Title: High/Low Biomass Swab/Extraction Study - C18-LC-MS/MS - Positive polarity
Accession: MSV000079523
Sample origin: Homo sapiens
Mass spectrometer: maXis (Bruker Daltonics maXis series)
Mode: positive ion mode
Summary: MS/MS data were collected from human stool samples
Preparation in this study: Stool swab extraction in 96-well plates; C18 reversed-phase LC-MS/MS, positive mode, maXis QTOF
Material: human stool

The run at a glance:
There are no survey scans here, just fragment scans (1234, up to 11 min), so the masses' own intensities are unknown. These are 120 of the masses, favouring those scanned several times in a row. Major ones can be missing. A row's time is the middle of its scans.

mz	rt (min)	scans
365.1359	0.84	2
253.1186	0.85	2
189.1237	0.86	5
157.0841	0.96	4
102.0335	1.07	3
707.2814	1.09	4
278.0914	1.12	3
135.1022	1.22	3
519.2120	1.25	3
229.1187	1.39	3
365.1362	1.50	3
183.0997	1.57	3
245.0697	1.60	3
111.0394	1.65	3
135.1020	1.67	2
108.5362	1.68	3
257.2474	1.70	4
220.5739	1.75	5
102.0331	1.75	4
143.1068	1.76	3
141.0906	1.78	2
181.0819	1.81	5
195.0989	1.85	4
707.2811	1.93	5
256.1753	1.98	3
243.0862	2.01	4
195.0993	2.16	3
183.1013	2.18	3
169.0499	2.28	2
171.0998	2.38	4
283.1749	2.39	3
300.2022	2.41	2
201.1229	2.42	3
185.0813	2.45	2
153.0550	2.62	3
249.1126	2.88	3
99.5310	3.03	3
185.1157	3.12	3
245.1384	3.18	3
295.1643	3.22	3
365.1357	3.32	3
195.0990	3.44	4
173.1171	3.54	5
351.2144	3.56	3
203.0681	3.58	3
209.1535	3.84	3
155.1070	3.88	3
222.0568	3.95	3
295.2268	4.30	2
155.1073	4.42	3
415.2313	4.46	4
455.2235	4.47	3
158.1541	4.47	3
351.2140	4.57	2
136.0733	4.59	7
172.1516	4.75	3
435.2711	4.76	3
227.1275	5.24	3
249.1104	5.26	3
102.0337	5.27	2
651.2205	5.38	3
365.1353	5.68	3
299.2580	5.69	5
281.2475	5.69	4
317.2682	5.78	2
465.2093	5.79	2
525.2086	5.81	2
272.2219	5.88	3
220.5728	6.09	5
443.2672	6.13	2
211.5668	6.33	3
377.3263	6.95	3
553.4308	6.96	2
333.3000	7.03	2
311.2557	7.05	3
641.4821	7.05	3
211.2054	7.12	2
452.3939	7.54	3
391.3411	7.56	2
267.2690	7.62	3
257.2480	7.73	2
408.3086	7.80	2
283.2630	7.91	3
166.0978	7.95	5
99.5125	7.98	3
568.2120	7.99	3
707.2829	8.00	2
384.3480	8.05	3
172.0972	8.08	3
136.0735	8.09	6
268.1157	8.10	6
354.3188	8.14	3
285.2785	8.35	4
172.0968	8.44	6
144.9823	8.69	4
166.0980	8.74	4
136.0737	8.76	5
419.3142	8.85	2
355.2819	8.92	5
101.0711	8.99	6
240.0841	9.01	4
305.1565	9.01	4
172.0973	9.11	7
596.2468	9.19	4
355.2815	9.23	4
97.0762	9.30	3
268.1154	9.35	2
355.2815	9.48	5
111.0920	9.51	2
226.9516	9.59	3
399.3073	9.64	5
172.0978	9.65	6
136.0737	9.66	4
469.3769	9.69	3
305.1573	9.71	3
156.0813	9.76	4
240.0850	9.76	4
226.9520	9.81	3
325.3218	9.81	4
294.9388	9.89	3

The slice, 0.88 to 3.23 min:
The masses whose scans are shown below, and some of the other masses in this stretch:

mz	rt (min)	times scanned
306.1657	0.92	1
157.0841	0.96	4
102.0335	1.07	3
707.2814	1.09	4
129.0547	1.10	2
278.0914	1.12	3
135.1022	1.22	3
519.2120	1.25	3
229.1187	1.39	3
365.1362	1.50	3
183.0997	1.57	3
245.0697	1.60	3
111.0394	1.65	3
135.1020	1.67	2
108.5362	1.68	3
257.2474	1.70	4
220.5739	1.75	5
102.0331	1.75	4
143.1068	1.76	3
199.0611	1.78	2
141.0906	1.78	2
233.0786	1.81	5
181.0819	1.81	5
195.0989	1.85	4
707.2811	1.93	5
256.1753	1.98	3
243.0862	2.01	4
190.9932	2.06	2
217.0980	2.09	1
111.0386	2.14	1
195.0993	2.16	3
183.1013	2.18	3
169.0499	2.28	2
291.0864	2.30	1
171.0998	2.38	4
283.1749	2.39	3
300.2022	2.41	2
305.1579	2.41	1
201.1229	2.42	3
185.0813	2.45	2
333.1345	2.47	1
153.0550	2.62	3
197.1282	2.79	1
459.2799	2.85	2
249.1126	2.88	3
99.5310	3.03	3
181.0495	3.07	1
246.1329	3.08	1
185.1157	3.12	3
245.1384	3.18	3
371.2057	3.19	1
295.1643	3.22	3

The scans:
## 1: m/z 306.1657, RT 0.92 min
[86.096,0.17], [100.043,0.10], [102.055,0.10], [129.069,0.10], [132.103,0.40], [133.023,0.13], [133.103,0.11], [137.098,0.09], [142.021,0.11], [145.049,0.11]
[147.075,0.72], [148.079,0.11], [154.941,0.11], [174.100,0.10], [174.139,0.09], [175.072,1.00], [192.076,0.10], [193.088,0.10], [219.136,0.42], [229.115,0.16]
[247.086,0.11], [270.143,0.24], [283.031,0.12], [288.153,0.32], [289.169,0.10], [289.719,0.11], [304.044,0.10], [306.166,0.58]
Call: Tentative composition C12H24N3O6+. Confidence 0.57.
Possible structures for C12H23N3O6 [M+H]+ (probability):
Ser-Ser-Leu, CC(C)CC(NC(=O)C(CO)NC(=O)C(N)CO)C(=O)O, p=20%
Ser-Ser-Ile, CCC(C)C(NC(=O)C(CO)NC(=O)C(N)CO)C(=O)O, p=13%
Leu-Ser-Ser, CC(C)CC(N)C(=O)NC(CO)C(=O)NC(CO)C(=O)O, p=10%
none of these, p=57%
Assigned peaks:
306.166: precursor
288.153: C12H22N3O5+
270.143: C12H20N3O4+
219.136: C9H19N2O4+
192.076: C9H10N3O2+
175.072: C6H11N2O4+
147.075: C5H11N2O3+
145.049: C6H9O4+
132.103: C6H14NO2+
129.069: C10H9+
102.055: C4H8NO2+
86.096: C5H12N+

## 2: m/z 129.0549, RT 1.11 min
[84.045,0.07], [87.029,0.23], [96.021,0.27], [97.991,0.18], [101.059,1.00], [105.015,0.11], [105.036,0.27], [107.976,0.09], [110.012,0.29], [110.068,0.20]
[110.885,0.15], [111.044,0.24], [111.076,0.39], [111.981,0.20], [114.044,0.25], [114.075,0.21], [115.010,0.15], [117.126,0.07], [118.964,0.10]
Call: C6H9O3+; most likely C6H8O3 as [M+H]+. No structure assigned.

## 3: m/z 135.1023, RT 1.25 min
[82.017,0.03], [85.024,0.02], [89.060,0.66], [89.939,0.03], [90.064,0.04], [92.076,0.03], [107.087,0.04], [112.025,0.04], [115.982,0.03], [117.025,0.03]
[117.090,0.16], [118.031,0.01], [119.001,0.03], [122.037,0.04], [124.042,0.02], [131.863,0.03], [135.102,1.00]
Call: Likely 2-(2-Ethoxyethoxy)ethanol, CCOCCOCCO (C6H14O3, [M+H]+). Confidence 0.75. Likely class: Organooxygen compounds. A better scan would help confirm this.
Possible structures for C6H14O3 [M+H]+ (probability):
2-(2-Ethoxyethoxy)ethanol, CCOCCOCCO, p=75%
none of these, p=25%
Assigned peaks:
135.102: precursor
117.090: C6H13O2+
89.060: C4H9O2+

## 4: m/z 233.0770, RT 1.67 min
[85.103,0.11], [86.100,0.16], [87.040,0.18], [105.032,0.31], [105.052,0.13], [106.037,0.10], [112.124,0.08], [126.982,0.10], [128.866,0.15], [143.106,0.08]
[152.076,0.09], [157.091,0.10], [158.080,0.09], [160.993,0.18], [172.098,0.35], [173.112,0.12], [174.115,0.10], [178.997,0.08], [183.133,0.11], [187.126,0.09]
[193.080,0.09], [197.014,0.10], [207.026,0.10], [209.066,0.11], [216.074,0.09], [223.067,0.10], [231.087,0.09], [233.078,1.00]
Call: Tentative composition C11H14NaO4+. Another ion of the same compound would help confirm this. Much of the strong signal is not assigned to this ion.

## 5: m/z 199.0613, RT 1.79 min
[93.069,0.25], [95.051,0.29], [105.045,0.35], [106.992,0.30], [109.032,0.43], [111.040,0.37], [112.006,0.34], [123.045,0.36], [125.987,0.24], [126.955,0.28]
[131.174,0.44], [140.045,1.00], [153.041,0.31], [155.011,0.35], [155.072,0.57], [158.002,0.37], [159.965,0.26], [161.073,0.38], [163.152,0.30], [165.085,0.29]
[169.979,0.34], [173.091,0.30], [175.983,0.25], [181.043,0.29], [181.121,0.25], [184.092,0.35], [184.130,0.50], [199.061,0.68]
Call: Tentative composition C9H11O5+. A better scan would help confirm this. Much of the strong signal is not assigned to this ion.

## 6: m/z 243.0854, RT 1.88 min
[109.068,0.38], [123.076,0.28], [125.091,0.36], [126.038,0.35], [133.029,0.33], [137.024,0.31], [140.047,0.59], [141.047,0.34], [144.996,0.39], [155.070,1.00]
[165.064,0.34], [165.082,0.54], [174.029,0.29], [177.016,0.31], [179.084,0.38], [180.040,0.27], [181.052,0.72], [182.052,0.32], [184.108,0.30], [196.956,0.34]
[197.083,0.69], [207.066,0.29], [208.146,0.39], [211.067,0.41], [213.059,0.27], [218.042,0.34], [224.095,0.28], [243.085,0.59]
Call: Tentative composition C11H15O6+. A better scan would help confirm this. Much of the strong signal is not assigned to this ion.

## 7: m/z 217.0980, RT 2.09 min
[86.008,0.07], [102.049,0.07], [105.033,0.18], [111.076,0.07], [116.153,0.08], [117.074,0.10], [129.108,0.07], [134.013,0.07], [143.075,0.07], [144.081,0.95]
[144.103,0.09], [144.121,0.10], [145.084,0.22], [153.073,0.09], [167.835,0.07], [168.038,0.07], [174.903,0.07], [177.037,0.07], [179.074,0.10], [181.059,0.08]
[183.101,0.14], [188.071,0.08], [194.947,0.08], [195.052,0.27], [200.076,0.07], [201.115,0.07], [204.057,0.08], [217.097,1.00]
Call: Tentative composition C12H13N2O2+. Confidence 0.81.
Assigned peaks:
217.097: precursor
188.071: C11H10NO2+
144.081: C10H10N+
105.033: C7H5O+

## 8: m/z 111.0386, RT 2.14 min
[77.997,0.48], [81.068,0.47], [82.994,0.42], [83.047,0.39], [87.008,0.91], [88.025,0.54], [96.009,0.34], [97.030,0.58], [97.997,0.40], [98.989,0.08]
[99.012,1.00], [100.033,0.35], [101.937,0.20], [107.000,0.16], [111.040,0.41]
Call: No formula scored well. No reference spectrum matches.

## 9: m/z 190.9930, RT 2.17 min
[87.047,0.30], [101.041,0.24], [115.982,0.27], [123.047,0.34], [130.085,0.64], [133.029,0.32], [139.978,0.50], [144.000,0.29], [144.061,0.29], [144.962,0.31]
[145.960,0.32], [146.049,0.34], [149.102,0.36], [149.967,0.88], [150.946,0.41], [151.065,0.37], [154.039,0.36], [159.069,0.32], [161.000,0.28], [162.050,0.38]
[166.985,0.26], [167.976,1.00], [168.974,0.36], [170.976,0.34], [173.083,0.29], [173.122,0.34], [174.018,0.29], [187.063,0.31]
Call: No formula scored well. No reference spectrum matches.

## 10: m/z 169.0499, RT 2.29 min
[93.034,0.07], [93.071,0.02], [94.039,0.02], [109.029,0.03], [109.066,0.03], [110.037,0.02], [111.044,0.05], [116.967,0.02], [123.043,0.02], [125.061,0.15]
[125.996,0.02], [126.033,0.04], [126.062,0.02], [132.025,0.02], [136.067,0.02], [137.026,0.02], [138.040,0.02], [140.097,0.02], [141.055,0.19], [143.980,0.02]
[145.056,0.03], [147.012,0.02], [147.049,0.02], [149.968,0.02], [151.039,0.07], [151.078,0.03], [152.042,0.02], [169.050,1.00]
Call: C8H9O4+; most likely C8H8O4 as [M+H]+. No structure assigned. Confidence 0.83.
Possible structures for C8H8O4 [M+H]+ (probability):
2-hydroxy-5-methoxy-3-methylcyclohexa-2,5-diene-1,4-dione, COC1=CC(=O)C(O)=C(C)C1=O, p=6%
2-hydroxy-2-methoxycyclohepta-4,6-diene-1,3-dione, COC1(O)C(=O)C=CC=CC1=O, p=5%
none of these, p=89%
Assigned peaks:
169.050: precursor
151.039: C8H7O3+
141.055: C7H9O3+
125.061: C7H9O2+
123.043: C7H7O2+
111.044: C6H7O2+
109.029: C6H5O2+
93.034: C6H5O+

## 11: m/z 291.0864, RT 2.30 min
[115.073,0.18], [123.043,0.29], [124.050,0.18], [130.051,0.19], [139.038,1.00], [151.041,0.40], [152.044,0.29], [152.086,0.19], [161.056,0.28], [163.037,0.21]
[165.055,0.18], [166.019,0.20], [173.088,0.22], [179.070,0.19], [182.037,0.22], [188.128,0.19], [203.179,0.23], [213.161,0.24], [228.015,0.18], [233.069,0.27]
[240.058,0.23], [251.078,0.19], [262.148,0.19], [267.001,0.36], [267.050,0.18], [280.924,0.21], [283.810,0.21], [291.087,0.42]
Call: Tentative composition C15H15O6+. Much of the strong signal is not assigned to this ion.

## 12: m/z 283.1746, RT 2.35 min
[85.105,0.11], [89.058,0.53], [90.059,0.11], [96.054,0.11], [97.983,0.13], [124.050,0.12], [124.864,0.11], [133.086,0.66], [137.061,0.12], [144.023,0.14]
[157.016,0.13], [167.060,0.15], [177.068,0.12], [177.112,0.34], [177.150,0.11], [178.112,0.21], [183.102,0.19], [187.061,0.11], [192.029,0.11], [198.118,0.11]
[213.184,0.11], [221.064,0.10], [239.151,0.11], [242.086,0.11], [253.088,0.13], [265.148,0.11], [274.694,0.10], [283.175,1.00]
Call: Tentatively Hexaethylene glycol, OCCOCCOCCOCCOCCOCCO (C12H26O7, [M+H]+).

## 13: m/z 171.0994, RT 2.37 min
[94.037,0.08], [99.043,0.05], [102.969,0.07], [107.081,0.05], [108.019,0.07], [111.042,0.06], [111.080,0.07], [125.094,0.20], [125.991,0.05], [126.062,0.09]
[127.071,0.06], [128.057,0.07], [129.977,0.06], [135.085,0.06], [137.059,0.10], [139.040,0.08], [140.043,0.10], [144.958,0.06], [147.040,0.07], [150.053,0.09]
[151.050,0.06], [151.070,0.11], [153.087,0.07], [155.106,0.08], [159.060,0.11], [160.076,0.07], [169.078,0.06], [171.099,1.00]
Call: Precursor loses CH2O2 to 125.094. No formula scored well. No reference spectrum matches.

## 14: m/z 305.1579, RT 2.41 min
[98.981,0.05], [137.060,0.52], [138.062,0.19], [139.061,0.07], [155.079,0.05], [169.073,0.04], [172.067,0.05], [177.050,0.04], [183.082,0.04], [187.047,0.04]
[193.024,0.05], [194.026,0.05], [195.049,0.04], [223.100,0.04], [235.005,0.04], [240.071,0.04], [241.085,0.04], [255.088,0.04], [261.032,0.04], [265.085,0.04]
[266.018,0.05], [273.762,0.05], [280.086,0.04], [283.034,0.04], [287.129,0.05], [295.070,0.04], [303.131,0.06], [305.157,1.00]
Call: Comes out with scan 12, and the two masses fit one molecule, C12H26O7, as [M+H]+ there and [M+Na]+ here. Tentatively Hexaethylene glycol, OCCOCCOCCOCCOCCOCCO or a related isomer (C12H26O7, [M+Na]+). Another ion of the same compound would help confirm this. Confidence 0.66.
Assigned peaks:
305.157: precursor
139.061: C4H11O5+
137.060: C8H9O2+

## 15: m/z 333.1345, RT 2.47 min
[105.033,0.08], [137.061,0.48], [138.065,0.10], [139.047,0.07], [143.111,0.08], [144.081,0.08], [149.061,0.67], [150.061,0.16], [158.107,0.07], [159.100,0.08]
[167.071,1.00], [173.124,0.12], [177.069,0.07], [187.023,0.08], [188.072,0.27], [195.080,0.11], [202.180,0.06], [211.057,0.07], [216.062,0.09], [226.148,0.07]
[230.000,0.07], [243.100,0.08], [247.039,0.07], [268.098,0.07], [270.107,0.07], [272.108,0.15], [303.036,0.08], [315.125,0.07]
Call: Tentative composition C18H21O6+. Confidence 0.69.
Assigned peaks:
315.125: C18H19O5+
243.100: C15H15O3+
195.080: C14H11O+
187.023: C7H7O6+
177.069: C14H9+
167.071: C9H11O3+
149.061: C9H9O2+
137.061: C8H9O2+
105.033: C7H5O+

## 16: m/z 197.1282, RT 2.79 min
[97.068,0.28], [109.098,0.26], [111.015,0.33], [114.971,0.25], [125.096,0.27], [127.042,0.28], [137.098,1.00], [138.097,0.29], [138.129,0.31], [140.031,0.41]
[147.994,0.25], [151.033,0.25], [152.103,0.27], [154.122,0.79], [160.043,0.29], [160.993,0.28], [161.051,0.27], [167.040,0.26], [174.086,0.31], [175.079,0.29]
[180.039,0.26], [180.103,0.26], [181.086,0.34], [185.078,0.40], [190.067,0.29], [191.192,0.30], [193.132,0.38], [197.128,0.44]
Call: Tentative composition C10H17N2O2+. Much of the strong signal is not assigned to this ion.

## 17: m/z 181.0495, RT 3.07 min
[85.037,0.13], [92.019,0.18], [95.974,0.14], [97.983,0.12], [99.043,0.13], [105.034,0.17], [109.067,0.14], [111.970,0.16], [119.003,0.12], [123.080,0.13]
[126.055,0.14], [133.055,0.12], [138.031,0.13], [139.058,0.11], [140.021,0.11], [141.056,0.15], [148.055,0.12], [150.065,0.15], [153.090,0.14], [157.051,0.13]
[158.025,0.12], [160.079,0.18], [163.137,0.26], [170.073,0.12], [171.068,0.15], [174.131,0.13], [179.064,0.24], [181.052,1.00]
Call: Tentative composition C9H9O4+. A better scan would help confirm this. Much of the strong signal is not assigned to this ion.

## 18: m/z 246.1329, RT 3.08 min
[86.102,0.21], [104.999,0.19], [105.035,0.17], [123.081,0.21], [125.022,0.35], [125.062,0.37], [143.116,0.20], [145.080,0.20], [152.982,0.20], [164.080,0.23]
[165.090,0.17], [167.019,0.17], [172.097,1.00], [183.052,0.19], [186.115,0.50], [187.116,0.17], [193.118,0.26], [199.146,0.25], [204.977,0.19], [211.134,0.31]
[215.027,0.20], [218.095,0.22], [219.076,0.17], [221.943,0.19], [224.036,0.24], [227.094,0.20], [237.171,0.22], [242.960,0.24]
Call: Tentative composition C11H20NO5+. A better scan would help confirm this. Much of the strong signal is not assigned to this ion.

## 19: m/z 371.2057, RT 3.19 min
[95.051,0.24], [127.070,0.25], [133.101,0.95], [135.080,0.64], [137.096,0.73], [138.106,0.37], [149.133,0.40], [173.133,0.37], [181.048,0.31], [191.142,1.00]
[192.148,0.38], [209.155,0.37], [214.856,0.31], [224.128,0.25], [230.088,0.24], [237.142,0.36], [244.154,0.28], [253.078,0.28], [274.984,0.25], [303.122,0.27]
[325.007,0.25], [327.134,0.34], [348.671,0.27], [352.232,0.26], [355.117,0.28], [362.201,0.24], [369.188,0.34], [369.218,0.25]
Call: Tentative composition C19H31O7+. A better scan would help confirm this. Much of the strong signal is not assigned to this ion.

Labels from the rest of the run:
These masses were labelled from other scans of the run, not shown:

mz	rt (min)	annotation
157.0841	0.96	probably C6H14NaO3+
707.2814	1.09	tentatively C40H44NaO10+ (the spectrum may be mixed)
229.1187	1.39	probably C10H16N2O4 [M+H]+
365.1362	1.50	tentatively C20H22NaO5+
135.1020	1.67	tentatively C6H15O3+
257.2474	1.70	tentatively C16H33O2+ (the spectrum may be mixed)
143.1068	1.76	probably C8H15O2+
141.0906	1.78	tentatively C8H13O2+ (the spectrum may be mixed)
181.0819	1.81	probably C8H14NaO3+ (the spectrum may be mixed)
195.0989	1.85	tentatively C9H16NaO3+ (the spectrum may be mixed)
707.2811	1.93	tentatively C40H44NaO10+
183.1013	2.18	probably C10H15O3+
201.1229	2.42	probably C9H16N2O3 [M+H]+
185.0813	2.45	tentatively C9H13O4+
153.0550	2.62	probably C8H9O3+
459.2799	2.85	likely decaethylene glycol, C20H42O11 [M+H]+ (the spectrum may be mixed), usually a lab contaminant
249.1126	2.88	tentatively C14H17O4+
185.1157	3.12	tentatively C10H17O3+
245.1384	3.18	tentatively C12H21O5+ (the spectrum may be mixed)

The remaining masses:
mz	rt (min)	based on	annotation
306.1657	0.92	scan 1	tentatively C12H24N3O6+
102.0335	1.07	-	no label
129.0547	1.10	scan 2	probably C6H8O3 [M+H]+
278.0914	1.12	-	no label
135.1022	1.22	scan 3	likely 2-(2-Ethoxyethoxy)ethanol, C6H14O3 [M+H]+, usually a lab contaminant
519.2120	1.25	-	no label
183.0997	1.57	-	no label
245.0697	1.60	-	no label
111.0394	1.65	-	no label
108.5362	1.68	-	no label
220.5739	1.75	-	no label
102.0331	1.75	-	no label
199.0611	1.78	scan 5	tentatively C9H11O5+ (the spectrum may be mixed)
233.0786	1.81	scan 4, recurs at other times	tentatively C11H14NaO4+ (the spectrum may be mixed) (perhaps background, or a peak's tail)
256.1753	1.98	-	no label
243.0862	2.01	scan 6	tentatively C11H15O6+ (the spectrum may be mixed)
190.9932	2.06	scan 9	no label
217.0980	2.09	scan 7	tentatively C12H13N2O2+
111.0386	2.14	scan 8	no label
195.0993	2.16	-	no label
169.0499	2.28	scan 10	probably C8H8O4 [M+H]+
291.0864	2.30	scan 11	tentatively C15H15O6+ (the spectrum may be mixed)
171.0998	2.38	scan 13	no label
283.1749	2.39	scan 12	tentatively Hexaethylene glycol, C12H26O7 [M+H]+, usually a lab contaminant
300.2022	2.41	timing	probably [M+NH4]+ of the molecule that gives 283.1749 (tentatively Hexaethylene glycol), usually a lab contaminant
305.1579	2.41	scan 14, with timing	probably [M+Na]+ of the molecule that gives 283.1749 (tentatively Hexaethylene glycol), usually a lab contaminant
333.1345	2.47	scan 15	tentatively C18H21O6+
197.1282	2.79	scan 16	tentatively C10H17N2O2+ (the spectrum may be mixed)
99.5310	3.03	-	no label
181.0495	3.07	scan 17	tentatively C9H9O4+ (the spectrum may be mixed)
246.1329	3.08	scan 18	tentatively C11H20NO5+ (the spectrum may be mixed)
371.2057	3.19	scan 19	tentatively C19H31O7+ (the spectrum may be mixed)
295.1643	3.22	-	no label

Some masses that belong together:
- At 2.39 min, 3 masses probably come from one molecule, tentatively Hexaethylene glycol (C12H26O7), usually a lab contaminant: 283.1749 [M+H]+, 305.1579 [M+Na]+ and 300.2022 [M+NH4]+.